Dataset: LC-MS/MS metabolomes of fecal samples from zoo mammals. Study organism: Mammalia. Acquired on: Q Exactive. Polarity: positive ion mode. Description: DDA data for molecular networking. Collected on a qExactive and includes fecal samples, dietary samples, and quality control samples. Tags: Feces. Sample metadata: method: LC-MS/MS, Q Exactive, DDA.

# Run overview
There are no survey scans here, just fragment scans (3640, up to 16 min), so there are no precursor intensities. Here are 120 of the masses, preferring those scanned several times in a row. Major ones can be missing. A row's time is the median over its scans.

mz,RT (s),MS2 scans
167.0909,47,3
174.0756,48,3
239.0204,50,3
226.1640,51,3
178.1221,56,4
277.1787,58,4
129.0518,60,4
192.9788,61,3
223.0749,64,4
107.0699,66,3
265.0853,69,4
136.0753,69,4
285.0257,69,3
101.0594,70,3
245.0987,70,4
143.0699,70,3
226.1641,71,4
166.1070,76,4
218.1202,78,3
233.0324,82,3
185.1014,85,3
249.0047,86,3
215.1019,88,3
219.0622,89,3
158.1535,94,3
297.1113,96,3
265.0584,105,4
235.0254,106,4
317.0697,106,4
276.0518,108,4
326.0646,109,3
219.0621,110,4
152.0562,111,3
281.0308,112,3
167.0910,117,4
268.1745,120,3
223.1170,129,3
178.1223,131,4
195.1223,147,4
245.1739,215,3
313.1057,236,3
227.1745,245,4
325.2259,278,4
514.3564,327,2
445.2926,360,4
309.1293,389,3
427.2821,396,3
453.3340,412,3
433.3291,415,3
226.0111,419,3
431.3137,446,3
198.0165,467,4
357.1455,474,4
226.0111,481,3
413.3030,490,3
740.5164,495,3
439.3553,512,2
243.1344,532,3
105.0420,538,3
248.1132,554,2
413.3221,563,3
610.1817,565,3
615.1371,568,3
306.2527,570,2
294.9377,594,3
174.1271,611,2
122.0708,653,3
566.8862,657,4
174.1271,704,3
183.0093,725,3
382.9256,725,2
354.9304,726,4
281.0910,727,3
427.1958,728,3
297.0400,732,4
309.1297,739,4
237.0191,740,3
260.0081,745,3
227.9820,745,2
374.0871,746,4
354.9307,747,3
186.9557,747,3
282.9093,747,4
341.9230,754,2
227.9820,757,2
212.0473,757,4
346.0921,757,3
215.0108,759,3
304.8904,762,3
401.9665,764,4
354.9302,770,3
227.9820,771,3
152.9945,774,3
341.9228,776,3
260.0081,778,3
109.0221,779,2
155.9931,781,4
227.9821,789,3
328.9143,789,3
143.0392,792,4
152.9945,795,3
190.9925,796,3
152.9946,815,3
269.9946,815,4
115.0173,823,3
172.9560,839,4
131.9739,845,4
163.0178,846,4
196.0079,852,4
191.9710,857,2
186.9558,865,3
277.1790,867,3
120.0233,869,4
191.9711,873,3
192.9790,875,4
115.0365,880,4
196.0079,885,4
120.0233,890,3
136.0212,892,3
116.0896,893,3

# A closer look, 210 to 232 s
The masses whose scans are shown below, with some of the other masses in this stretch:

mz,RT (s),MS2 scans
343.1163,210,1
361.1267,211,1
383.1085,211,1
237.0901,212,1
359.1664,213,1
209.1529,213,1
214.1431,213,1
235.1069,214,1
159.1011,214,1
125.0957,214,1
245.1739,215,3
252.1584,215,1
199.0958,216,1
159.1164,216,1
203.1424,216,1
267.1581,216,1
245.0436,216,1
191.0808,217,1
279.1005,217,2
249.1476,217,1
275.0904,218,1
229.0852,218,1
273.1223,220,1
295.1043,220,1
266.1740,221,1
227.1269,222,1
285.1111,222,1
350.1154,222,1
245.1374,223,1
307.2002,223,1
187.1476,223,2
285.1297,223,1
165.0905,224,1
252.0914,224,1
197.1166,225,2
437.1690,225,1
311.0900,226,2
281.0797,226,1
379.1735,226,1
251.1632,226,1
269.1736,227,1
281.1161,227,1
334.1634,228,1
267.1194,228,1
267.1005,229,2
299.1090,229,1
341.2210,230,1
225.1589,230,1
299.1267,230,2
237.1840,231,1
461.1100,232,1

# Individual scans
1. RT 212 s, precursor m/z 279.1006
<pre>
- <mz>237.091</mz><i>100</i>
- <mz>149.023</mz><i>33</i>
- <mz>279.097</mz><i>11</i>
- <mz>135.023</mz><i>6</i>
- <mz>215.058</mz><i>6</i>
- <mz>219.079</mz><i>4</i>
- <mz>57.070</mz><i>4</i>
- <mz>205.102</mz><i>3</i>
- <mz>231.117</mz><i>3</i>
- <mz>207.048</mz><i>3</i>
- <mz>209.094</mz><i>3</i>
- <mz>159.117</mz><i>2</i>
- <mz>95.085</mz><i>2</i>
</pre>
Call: Tentative composition C18H15O3+.
Fragment ions:
- 149.023 = C8H5O3+ loss of C10H10
- 237.091 = C16H13O2+ loss of C2H2O

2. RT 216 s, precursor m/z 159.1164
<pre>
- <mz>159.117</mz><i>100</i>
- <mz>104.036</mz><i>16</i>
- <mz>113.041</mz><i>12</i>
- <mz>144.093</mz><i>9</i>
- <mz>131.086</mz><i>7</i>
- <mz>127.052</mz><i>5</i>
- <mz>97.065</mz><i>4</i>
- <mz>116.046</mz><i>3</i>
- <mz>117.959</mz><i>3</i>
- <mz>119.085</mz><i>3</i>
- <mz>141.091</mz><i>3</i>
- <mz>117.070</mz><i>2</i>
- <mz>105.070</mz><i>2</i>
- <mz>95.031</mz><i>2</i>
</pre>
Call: Composition C12H15+; not identified further. May be an in-source fragment.

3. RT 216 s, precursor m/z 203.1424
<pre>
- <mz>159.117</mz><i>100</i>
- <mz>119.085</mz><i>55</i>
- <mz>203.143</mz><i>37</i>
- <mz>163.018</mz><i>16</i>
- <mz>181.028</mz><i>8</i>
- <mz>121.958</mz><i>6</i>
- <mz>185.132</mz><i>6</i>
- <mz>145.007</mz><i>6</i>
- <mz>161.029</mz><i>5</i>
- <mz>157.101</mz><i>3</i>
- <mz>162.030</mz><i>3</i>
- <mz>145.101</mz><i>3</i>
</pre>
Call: Composition C14H19O+; not identified further.
Fragment ions:
- 119.085 = C9H11+ loss of C5H8O
- 159.117 = C12H15+ loss of C2H4O
- 185.132 = C14H17+ loss of H2O
- 203.143 = C14H19O+ precursor

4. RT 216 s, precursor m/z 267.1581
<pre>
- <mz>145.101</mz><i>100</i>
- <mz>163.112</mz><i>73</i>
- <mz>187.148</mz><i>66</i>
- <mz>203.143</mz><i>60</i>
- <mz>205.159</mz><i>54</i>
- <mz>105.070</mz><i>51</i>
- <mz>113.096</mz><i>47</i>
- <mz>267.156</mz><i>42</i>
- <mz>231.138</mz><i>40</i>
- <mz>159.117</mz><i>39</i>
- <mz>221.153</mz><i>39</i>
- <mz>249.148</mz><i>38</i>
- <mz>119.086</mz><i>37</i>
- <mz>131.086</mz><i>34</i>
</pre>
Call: Composition C15H23O4+; not identified further.
Fragment ions:
- 105.070 = C8H9+ loss of C7H14O4
- 113.096 = C7H13O+ loss of C8H10O3
- 119.086 = C9H11+ loss of C6H12O4
- 131.086 = C10H11+ loss of C5H12O4
- 145.101 = C11H13+ loss of C4H10O4
- 159.117 = C12H15+ loss of C3H8O4
- 163.112 = C11H15O+ loss of C4H8O3
- 187.148 = C14H19+ loss of CH4O4
- 203.143 = C14H19O+ loss of CH2O2 + H2O
- 205.159 = C14H21O+ loss of CH2O3
- 221.153 = C14H21O2+ loss of CH2O2
- 231.138 = C15H19O2+ loss of 2 H2O
- 249.148 = C15H21O3+ loss of H2O
- 267.156 = C15H23O4+ precursor

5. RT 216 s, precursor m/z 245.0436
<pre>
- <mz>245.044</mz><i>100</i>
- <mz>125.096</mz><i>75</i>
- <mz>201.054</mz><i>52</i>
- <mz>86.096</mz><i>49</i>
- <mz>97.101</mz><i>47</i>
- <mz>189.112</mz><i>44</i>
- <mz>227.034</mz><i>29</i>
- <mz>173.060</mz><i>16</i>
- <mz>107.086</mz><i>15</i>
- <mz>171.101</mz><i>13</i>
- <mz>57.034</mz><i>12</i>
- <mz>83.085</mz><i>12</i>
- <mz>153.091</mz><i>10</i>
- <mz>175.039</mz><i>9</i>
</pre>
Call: Neutral losses: H2O to 227.034, CO2 to 201.054. Fragments with one fitting formula: 57.034 C3H5O+.

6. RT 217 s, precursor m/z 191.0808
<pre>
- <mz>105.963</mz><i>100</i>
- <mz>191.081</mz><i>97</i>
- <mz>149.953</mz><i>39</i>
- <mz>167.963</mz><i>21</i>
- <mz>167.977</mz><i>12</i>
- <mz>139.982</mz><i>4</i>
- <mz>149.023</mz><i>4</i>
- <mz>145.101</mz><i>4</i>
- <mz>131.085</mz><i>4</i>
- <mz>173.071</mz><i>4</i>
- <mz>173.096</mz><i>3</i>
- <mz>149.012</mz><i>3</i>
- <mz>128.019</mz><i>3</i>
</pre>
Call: Tentative composition C10H11N2O2+. May be an in-source fragment. Much of the strong signal is not assigned to this ion.

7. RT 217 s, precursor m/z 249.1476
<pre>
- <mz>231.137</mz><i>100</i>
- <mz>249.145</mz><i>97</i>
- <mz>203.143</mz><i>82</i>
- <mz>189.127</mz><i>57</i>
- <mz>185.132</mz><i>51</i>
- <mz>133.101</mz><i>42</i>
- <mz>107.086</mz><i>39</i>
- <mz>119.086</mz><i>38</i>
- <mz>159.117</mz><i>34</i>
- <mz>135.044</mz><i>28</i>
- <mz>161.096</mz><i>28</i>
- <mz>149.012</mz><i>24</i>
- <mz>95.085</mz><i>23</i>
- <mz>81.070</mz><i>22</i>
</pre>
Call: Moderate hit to Terrecyclic Acid, C=C1C(=O)CC2C3CCC(C(=O)O)C12CC3(C)C; C15H20O3 as [M+H]+. The formula is firmer than the structure. Ambiguous: Haageanolide (C=C1C(=O)OC2C=C(C)CCC=C(C)C(O)CC12) fits too.
Fragment ions:
- 95.085 = C7H11+ loss of C8H10O3
- 107.086 = C8H11+ loss of C7H10O3
- 119.086 = C9H11+ loss of C6H10O3
- 133.101 = C10H13+ loss of C5H8O3
- 159.117 = C12H15+ loss of C3H6O3
- 161.096 = C11H13O+ loss of C4H8O2
- 185.132 = C14H17+ loss of CH2O2 + H2O
- 189.127 = C13H17O+ loss of C2H4O2
- 203.143 = C14H19O+ loss of CH2O2
- 231.137 = C15H19O2+ loss of H2O

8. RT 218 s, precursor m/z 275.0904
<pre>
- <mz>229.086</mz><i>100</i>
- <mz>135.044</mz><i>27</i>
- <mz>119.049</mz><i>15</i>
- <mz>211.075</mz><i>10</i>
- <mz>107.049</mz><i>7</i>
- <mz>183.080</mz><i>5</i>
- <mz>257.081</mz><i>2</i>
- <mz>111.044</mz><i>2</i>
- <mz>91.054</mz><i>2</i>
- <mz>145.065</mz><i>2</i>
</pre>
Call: Likely formula C15H14O5 ([M+H]+, ion C15H15O5+). Class: Stilbenes.
Fragment ions:
- 107.049 = C7H7O+ loss of C8H8O4
- 119.049 = C8H7O+ loss of C7H8O4
- 135.044 = C8H7O2+ loss of C7H8O3
- 183.080 = C13H11O+ loss of C2H4O4
- 211.075 = C14H11O2+ loss of CH2O2 + H2O
- 229.086 = C14H13O3+ loss of CH2O2

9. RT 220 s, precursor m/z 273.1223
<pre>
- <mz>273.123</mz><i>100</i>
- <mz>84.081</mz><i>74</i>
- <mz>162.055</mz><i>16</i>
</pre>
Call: Likely formula C15H16N2O3 ([M+H]+, ion C15H17N2O3+).
Fragment ions:
- 84.081 = C5H10N+ loss of C10H7NO3
- 162.055 = C9H8NO2+ loss of C6H9NO
- 273.123 = C15H17N2O3+ precursor

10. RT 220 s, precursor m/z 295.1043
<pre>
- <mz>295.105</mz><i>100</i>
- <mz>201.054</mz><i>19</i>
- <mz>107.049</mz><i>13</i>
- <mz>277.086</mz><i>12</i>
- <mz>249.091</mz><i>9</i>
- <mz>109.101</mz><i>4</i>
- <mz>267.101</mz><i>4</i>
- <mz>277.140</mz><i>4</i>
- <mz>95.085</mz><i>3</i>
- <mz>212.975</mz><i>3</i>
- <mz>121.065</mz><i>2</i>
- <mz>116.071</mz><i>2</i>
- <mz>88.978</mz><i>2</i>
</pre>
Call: Appears at about the same time as scan 9, and together they fit one molecule, C15H16N2O3, as [M+H]+ there and [M+Na]+ here. From this scan alone: Fragments with one fitting formula: 121.065 C8H9O+, 116.071 C5H10NO2+, 109.101 C8H13+, 107.049 C7H7O+, 95.085 C7H11+.

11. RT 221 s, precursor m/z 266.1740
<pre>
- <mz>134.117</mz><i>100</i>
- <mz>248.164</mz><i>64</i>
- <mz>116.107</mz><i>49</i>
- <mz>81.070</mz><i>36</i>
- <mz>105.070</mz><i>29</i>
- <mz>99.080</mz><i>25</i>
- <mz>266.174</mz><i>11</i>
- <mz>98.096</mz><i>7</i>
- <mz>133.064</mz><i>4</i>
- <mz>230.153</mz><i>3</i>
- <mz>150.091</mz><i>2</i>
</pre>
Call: Composition C15H24NO3+; not identified further.
Fragment ions:
- 81.070 = C6H9+ loss of C9H15NO3
- 98.096 = C6H12N+ loss of C9H12O3
- 99.080 = C6H11O+ loss of C9H13NO2
- 105.070 = C8H9+ loss of C7H15NO3
- 116.107 = C6H14NO+ loss of C9H10O2
- 133.064 = C9H9O+ loss of C6H15NO2
- 134.117 = C6H16NO2+ loss of C9H8O
- 248.164 = C15H22NO2+ loss of H2O
- 266.174 = C15H24NO3+ precursor

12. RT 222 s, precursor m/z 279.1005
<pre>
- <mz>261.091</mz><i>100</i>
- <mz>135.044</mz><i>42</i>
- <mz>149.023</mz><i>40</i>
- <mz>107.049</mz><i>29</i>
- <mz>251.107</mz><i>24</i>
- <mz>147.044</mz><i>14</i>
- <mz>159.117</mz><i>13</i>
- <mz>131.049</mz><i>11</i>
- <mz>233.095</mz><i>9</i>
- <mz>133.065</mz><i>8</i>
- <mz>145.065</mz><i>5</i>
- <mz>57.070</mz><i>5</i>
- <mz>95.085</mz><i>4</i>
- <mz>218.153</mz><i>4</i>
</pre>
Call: Composition C18H15O3+; not identified further.
Fragment ions:
- 107.049 = C7H7O+ loss of C11H8O2
- 131.049 = C9H7O+ loss of C9H8O2
- 133.065 = C9H9O+ loss of C9H6O2
- 135.044 = C8H7O2+ loss of C10H8O
- 145.065 = C10H9O+ loss of C8H6O2
- 147.044 = C9H7O2+ loss of C9H8O
- 149.023 = C8H5O3+ loss of C10H10
- 233.095 = C17H13O+ loss of CH2O2
- 251.107 = C17H15O2+ loss of CO
- 261.091 = C18H13O2+ loss of H2O

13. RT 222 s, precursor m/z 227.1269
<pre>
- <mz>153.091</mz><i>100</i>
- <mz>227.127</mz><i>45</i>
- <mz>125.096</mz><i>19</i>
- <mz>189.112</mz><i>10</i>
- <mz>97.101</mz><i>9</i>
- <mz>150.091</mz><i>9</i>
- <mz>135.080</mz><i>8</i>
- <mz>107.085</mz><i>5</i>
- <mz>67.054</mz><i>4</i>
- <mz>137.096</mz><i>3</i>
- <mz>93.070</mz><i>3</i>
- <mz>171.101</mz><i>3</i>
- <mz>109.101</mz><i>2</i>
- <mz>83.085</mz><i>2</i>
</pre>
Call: Composition C12H19O4+; not identified further.
Fragment ions:
- 97.101 = C7H13+ loss of C5H6O4
- 107.085 = C8H11+ loss of C4H8O4
- 125.096 = C8H13O+ loss of C4H6O3
- 135.080 = C9H11O+ loss of C3H8O3
- 153.091 = C9H13O2+ loss of C3H6O2
- 189.112 = C9H17O4+ loss of C3H2
- 227.127 = C12H19O4+ precursor

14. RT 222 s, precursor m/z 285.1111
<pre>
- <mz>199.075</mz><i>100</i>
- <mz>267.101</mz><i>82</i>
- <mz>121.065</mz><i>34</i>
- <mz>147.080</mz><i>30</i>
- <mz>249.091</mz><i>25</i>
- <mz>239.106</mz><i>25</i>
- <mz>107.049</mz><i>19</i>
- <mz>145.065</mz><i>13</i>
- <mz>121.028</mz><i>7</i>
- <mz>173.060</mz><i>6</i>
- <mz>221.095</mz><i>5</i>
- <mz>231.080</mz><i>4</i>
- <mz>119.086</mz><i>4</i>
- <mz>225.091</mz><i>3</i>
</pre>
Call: Likely formula C17H16O4 ([M+H]+, ion C17H17O4+).
Fragment ions:
- 107.049 = C7H7O+ loss of C10H10O3
- 121.028 = C7H5O2+ loss of C10H12O2
- 121.065 = C8H9O+ loss of C9H8O3
- 145.065 = C10H9O+ loss of C7H8O3
- 147.080 = C10H11O+ loss of C7H6O3
- 173.060 = C11H9O2+ loss of C6H8O2
- 199.075 = C13H11O2+ loss of C4H6O2
- 221.095 = C16H13O+ loss of CH2O2 + H2O
- 231.080 = C17H11O+ loss of 3 H2O
- 239.106 = C16H15O2+ loss of CH2O2
- 249.091 = C17H13O2+ loss of 2 H2O
- 267.101 = C17H15O3+ loss of H2O

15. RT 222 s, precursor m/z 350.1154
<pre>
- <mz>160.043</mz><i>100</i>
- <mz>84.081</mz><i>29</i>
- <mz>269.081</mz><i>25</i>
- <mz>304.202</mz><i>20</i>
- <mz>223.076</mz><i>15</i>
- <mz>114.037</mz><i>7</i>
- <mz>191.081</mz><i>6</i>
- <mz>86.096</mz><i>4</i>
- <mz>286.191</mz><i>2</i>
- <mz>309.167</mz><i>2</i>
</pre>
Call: [M+H]+ of C16H19N3O4S; probably Ampicillin, CC1(C)SC2C(NC(=O)C(N)c3ccccc3)C(=O)N2C1C(=O)O or a near isomer.
Fragment ions:
- 84.081 = C5H10N+
- 114.037 = C5H8NS+
- 160.043 = C6H10NO2S+ loss of C10H10N2O2
- 191.081 = C10H11N2O2+ loss of C6H9NO2S

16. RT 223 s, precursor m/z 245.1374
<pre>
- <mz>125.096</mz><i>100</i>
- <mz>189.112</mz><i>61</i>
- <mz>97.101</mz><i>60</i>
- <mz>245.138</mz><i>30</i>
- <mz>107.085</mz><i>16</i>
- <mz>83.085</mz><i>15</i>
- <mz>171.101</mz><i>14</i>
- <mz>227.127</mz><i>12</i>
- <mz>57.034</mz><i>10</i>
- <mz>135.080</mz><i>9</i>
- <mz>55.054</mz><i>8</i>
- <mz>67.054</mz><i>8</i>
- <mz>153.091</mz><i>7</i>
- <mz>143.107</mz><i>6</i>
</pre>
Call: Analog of Diethyl 2-methyl-3-oxosuccinate (CCOC(=O)C(=O)C(C)C(=O)OCC); mass difference +42.0470, +C3H6. That gives C12H20O5 ([M+H]+). The formula is firmer than the structure.
Fragment ions:
- 55.054 = C4H7+ loss of C8H14O5
- 57.034 = C3H5O+ loss of C9H16O4
- 67.054 = C5H7+ loss of C7H14O5
- 83.085 = C6H11+ loss of C6H10O5
- 97.101 = C7H13+ loss of C5H8O5
- 107.085 = C8H11+ loss of C4H10O5
- 125.096 = C8H13O+ loss of C4H8O4
- 135.080 = C9H11O+
- 153.091 = C9H13O2+ loss of C3H8O3
- 171.101 = C9H15O3+ loss of C3H6O2
- 189.112 = C9H17O4+ loss of C3H4O
- 245.138 = C12H21O5+ precursor

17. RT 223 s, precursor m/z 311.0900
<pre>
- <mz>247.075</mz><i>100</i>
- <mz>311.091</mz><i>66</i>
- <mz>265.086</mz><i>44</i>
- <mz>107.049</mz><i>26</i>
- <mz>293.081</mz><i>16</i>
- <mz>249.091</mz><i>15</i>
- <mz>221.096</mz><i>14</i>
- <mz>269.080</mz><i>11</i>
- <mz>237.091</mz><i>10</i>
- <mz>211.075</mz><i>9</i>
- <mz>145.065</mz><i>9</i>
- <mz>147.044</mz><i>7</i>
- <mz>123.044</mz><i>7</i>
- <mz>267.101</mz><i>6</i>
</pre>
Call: Composition C18H15O5+; not identified further.
Fragment ions:
- 107.049 = C7H7O+
- 123.044 = C7H7O2+ loss of C11H8O3
- 145.065 = C10H9O+ loss of C8H6O4
- 147.044 = C9H7O2+ loss of C9H8O3
- 211.075 = C14H11O2+ loss of C4H4O3
- 221.096 = C16H13O+ loss of C2H2O4
- 237.091 = C16H13O2+ loss of C2H2O3
- 247.075 = C17H11O2+ loss of CH2O2 + H2O
- 249.091 = C17H13O2+ loss of CH2O3
- 265.086 = C17H13O3+ loss of CH2O2
- 267.101 = C17H15O3+ loss of CO2
- 269.080 = C16H13O4+ loss of C2H2O
- 293.081 = C18H13O4+ loss of H2O
- 311.091 = C18H15O5+ precursor

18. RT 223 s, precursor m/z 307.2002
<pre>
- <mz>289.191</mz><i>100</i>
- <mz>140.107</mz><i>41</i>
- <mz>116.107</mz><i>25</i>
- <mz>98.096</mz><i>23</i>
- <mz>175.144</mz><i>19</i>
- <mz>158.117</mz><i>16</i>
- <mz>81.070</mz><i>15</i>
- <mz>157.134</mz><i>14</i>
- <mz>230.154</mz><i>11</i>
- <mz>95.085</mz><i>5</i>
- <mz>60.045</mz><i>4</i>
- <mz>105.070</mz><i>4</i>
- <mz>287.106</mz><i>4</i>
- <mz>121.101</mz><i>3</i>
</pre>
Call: Likely formula C17H26N2O3 ([M+H]+, ion C17H27N2O3+).
Possible structures for C17H26N2O3 [M+H]+ (probability):
- CC(=O)NCCCCC(CO)NC(=O)CCc1ccccc1 (in silico): 0.14
- other: 0.86
Fragment ions:
- 60.045 = C2H6NO+
- 81.070 = C6H9+
- 95.085 = C7H11+
- 98.096 = C6H12N+
- 105.070 = C8H9+
- 116.107 = C6H14NO+ loss of C11H13NO2
- 140.107 = C8H14NO+ loss of C9H13NO2
- 157.134 = C8H17N2O+ loss of C9H10O2
- 158.117 = C8H16NO2+ loss of C9H11NO
- 175.144 = C8H19N2O2+ loss of C9H8O
- 230.154 = C15H20NO+ loss of C2H7NO2
- 289.191 = C17H25N2O2+ loss of H2O

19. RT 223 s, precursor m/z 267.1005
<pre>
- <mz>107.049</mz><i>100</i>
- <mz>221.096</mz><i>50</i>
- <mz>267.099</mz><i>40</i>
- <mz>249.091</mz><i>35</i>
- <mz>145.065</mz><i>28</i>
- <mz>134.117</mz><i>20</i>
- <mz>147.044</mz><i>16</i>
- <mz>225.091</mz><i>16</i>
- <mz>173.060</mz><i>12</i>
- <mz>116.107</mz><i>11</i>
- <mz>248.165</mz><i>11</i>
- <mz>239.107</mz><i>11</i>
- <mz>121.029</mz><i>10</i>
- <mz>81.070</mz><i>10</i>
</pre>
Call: Composition C17H15O3+; not identified further.
Fragment ions:
- 81.070 = C6H9+ loss of C11H6O3
- 107.049 = C7H7O+ loss of C10H8O2
- 121.029 = C7H5O2+ loss of C10H10O
- 145.065 = C10H9O+ loss of C7H6O2
- 147.044 = C9H7O2+ loss of C8H8O
- 173.060 = C11H9O2+ loss of C6H6O
- 221.096 = C16H13O+ loss of CH2O2
- 225.091 = C15H13O2+ loss of C2H2O
- 239.107 = C16H15O2+ loss of CO
- 249.091 = C17H13O2+ loss of H2O
- 267.099 = C17H15O3+ precursor

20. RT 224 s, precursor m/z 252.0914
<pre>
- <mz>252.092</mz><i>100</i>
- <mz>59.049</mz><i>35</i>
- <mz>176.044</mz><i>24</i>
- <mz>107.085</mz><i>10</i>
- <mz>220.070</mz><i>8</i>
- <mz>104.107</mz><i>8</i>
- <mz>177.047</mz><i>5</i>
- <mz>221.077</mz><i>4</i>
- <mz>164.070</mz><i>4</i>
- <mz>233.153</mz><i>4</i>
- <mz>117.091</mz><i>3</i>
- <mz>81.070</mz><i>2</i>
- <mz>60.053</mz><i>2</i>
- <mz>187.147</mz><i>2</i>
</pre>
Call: Fragments with one fitting formula: 117.091 C6H13O2+, 107.085 C8H11+, 104.107 C5H14NO+, 81.070 C6H9+, 59.049 C3H7O+. Commonly read as 104.107 (choline), though other structures fit.

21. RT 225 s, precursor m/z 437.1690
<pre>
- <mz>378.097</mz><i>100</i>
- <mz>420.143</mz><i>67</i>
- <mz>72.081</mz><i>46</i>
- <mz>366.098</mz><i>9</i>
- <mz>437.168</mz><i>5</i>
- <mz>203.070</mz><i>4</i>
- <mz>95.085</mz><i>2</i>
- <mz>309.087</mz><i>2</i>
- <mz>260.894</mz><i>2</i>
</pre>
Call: Tentative composition C24H25N2O6+.
Fragment ions:
- 72.081 = C4H10N+
- 203.070 = C12H11O3+
- 366.098 = C20H16NO6+ loss of C4H9N
- 378.097 = C21H16NO6+ loss of C3H9N
- 420.143 = C24H22NO6+ loss of NH3
- 437.168 = C24H25N2O6+ precursor

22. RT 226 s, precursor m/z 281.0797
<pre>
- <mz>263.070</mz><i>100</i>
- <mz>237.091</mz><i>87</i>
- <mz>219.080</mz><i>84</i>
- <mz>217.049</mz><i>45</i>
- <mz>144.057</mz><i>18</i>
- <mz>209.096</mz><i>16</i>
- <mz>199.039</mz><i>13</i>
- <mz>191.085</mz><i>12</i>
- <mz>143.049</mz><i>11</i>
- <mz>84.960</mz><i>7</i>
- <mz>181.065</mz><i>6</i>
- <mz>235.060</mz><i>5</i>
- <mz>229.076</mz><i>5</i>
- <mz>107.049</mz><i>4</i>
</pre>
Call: Composition C17H13O4+; not identified further.
Fragment ions:
- 107.049 = C7H7O+ loss of C10H6O3
- 143.049 = C10H7O+ loss of C7H6O3
- 144.057 = C10H8O+•
- 181.065 = C13H9O+ loss of C4H4O3
- 191.085 = C15H11+ loss of C2H2O4
- 199.039 = C12H7O3+ loss of C5H6O
- 209.096 = C15H13O+ loss of C2O3
- 217.049 = C12H9O4+ loss of C5H4
- 219.080 = C16H11O+ loss of CH2O3
- 237.091 = C16H13O2+ loss of CO2
- 263.070 = C17H11O3+ loss of H2O

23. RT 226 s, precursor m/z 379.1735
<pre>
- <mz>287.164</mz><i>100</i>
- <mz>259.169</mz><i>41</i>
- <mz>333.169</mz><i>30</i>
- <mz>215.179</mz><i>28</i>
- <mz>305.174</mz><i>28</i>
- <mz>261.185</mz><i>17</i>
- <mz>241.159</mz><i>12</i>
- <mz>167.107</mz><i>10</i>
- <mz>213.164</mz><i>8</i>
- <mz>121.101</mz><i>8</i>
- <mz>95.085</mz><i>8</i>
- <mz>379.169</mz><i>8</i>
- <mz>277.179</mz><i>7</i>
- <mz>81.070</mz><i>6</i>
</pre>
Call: Likely formula C20H26O7 ([M+H]+, ion C20H27O7+).
Possible structures for C20H26O7 [M+H]+ (probability):
- gibberellin A17, C=C1CC23CC1(O)CCC2C1(C(=O)O)CCCC(C)(C(=O)O)C1C3C(=O)O: 0.08
- Viburspiran, CCCCCC1C2C(=O)OC(=O)C23CCC12C(=O)OC(=O)C2CC(C)C3O: 0.08
- other: 0.84
Fragment ions:
- 81.070 = C6H9+
- 95.085 = C7H11+
- 121.101 = C9H13+
- 167.107 = C10H15O2+
- 213.164 = C16H21+ loss of C4H6O7
- 215.179 = C16H23+ loss of C4H4O7
- 241.159 = C17H21O+ loss of C3H6O6
- 259.169 = C17H23O2+ loss of C3H4O5
- 261.185 = C17H25O2+ loss of C3H2O5
- 277.179 = C17H25O3+ loss of C3H2O4
- 287.164 = C18H23O3+ loss of C2H4O4
- 305.174 = C18H25O4+ loss of C2H2O3
- 333.169 = C19H25O5+ loss of CH2O2

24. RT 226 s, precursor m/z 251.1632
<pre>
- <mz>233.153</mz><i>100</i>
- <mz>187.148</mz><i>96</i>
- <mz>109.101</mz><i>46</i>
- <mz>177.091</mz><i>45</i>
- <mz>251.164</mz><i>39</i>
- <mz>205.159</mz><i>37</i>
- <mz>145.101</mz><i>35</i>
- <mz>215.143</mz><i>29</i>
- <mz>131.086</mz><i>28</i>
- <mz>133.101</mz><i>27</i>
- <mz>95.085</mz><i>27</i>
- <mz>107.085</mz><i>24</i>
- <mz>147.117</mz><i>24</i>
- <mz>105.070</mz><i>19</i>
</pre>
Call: Composition C15H23O3+; not identified further.
Fragment ions:
- 95.085 = C7H11+ loss of C8H12O3
- 105.070 = C8H9+ loss of C7H14O3
- 107.085 = C8H11+ loss of C7H12O3
- 109.101 = C8H13+ loss of C7H10O3
- 131.086 = C10H11+ loss of C5H12O3
- 133.101 = C10H13+ loss of C5H10O3
- 145.101 = C11H13+ loss of C4H10O3
- 147.117 = C11H15+ loss of C4H8O3
- 177.091 = C11H13O2+ loss of C4H10O
- 187.148 = C14H19+ loss of CH2O2 + H2O
- 205.159 = C14H21O+ loss of CH2O2
- 215.143 = C15H19O+ loss of 2 H2O
- 233.153 = C15H21O2+ loss of H2O
- 251.164 = C15H23O3+ precursor

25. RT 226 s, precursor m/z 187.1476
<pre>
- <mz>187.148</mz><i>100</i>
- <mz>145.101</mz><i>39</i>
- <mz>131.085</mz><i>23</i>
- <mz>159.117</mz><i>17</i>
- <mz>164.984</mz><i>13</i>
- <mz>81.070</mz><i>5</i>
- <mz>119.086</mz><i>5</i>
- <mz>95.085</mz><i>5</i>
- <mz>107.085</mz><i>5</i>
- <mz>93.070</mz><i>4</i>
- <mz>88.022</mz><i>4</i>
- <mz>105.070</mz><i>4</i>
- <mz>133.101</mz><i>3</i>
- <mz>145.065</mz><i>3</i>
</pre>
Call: Composition C14H19+; not identified further. This scan alone may not settle the call.
Fragment ions:
- 81.070 = C6H9+ loss of C8H10
- 93.070 = C7H9+ loss of C7H10
- 95.085 = C7H11+ loss of C7H8
- 105.070 = C8H9+ loss of C6H10
- 107.085 = C8H11+ loss of C6H8
- 119.086 = C9H11+ loss of C5H8
- 131.085 = C10H11+ loss of C4H8
- 133.101 = C10H13+ loss of C4H6
- 145.101 = C11H13+ loss of C3H6
- 159.117 = C12H15+ loss of C2H4
- 187.148 = C14H19+ precursor

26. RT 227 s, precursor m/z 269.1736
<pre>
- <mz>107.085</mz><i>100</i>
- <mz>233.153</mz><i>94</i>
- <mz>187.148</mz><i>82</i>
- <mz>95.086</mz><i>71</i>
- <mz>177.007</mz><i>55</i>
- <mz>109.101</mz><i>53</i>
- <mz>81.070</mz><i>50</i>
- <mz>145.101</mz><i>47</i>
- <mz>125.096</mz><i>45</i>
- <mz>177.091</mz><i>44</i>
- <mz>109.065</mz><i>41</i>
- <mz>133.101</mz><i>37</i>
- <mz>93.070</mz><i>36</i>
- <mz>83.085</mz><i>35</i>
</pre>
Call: Composition C15H25O4+; not identified further.
Fragment ions:
- 81.070 = C6H9+ loss of C9H16O4
- 83.085 = C6H11+ loss of C9H14O4
- 93.070 = C7H9+ loss of C8H16O4
- 95.086 = C7H11+ loss of C8H14O4
- 107.085 = C8H11+ loss of C7H14O4
- 109.065 = C7H9O+ loss of C8H16O3
- 109.101 = C8H13+ loss of C7H12O4
- 125.096 = C8H13O+ loss of C7H12O3
- 133.101 = C10H13+ loss of C5H12O4
- 145.101 = C11H13+
- 187.148 = C14H19+
- 233.153 = C15H21O2+ loss of 2 H2O

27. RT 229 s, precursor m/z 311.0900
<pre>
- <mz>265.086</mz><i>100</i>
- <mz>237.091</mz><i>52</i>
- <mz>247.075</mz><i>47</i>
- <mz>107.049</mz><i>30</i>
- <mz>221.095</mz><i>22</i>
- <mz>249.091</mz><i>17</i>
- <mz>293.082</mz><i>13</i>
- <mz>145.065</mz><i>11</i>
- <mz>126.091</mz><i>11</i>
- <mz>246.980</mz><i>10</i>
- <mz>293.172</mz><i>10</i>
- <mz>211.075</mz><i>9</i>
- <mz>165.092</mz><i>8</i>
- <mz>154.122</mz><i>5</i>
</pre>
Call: Composition C18H15O5+; not identified further.
Fragment ions:
- 107.049 = C7H7O+
- 145.065 = C10H9O+ loss of C8H6O4
- 211.075 = C14H11O2+ loss of C4H4O3
- 221.095 = C16H13O+ loss of C2H2O4
- 237.091 = C16H13O2+ loss of C2H2O3
- 247.075 = C17H11O2+ loss of CH2O2 + H2O
- 249.091 = C17H13O2+ loss of CH2O3
- 265.086 = C17H13O3+ loss of CH2O2
- 293.082 = C18H13O4+ loss of H2O

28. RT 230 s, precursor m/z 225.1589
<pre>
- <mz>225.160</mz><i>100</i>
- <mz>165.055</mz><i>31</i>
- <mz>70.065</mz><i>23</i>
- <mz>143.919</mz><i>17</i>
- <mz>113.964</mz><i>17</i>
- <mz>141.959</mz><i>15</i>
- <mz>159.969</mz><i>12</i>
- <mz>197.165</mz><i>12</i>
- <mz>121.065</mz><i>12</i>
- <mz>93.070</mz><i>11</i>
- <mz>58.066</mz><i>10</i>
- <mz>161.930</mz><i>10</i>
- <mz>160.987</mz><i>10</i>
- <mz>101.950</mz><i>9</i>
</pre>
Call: Tentative composition C12H21N2O2+. This ion alone may not settle the call.

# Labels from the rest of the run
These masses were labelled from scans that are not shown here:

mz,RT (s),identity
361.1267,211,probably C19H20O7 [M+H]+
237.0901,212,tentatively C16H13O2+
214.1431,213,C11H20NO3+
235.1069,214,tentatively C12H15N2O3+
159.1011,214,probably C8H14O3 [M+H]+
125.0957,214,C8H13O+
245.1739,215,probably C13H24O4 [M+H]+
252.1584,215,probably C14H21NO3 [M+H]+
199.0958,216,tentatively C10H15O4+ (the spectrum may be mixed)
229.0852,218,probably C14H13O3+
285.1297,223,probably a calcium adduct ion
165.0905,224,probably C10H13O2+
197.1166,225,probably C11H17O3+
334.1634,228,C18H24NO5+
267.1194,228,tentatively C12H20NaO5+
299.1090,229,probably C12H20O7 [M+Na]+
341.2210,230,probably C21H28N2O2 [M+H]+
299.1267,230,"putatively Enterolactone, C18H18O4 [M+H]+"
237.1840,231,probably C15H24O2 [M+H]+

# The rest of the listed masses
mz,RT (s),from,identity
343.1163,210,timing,probably [M+H-H2O]+ of the molecule that gives 361.1267 (C19H20O7)
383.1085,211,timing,probably [M+Na]+ of the molecule that gives 361.1267 (C19H20O7)
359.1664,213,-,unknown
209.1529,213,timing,probably [M+H-2H2O]+ of the molecule that gives 245.1739 (C13H24O4)
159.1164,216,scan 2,probably C12H15+
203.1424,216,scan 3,C14H19O+
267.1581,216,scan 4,C15H23O4+
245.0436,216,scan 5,unknown
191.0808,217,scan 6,tentatively C10H11N2O2+ (the spectrum may be mixed)
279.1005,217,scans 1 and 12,tentatively C18H15O3+
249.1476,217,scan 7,"tentatively Terrecyclic Acid or an isomer, C15H20O3 [M+H]+"
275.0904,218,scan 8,probably C15H14O5 [M+H]+
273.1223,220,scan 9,probably C15H16N2O3 [M+H]+
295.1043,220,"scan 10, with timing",probably [M+Na]+ of the molecule that gives 273.1223 (C15H16N2O3)
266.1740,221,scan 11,C15H24NO3+
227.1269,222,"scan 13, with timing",probably [M+H-H2O]+ of the molecule that gives 245.1374 (C12H20O5)
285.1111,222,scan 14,probably C17H16O4 [M+H]+
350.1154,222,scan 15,"likely Ampicillin or an isomer, C16H19N3O4S [M+H]+"
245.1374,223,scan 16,probably C12H20O5 [M+H]+
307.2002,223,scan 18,probably C17H26N2O3 [M+H]+
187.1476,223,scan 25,probably C14H19+
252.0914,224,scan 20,unknown
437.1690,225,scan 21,tentatively C24H25N2O6+
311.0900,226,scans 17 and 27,C18H15O5+
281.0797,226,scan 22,C17H13O4+
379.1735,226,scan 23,probably C20H26O7 [M+H]+
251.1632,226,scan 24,C15H23O3+
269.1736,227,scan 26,C15H25O4+
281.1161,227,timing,probably [M+H-H2O]+ of the molecule that gives 299.1267 (putatively Enterolactone)
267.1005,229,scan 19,C17H15O3+
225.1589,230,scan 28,tentatively C12H21N2O2+
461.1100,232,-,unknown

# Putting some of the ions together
- At 211 s, 3 masses probably come from one molecule, C19H20O7: 361.1267 [M+H]+, 383.1085 [M+Na]+ and 343.1163 [M+H-H2O]+.
- At 215 s, 2 masses probably come from one molecule, C13H24O4: 245.1739 [M+H]+ and 209.1529 [M+H-2H2O]+.
- At 220 s, 2 masses probably come from one molecule, C15H16N2O3: 273.1223 [M+H]+ and 295.1043 [M+Na]+.
- At 223 s, 2 masses probably come from one molecule, C12H20O5: 245.1374 [M+H]+ and 227.1269 [M+H-H2O]+.
- At 230 s, 2 masses probably come from one molecule, putatively Enterolactone (C18H18O4): 299.1267 [M+H]+ and 281.1161 [M+H-H2O]+.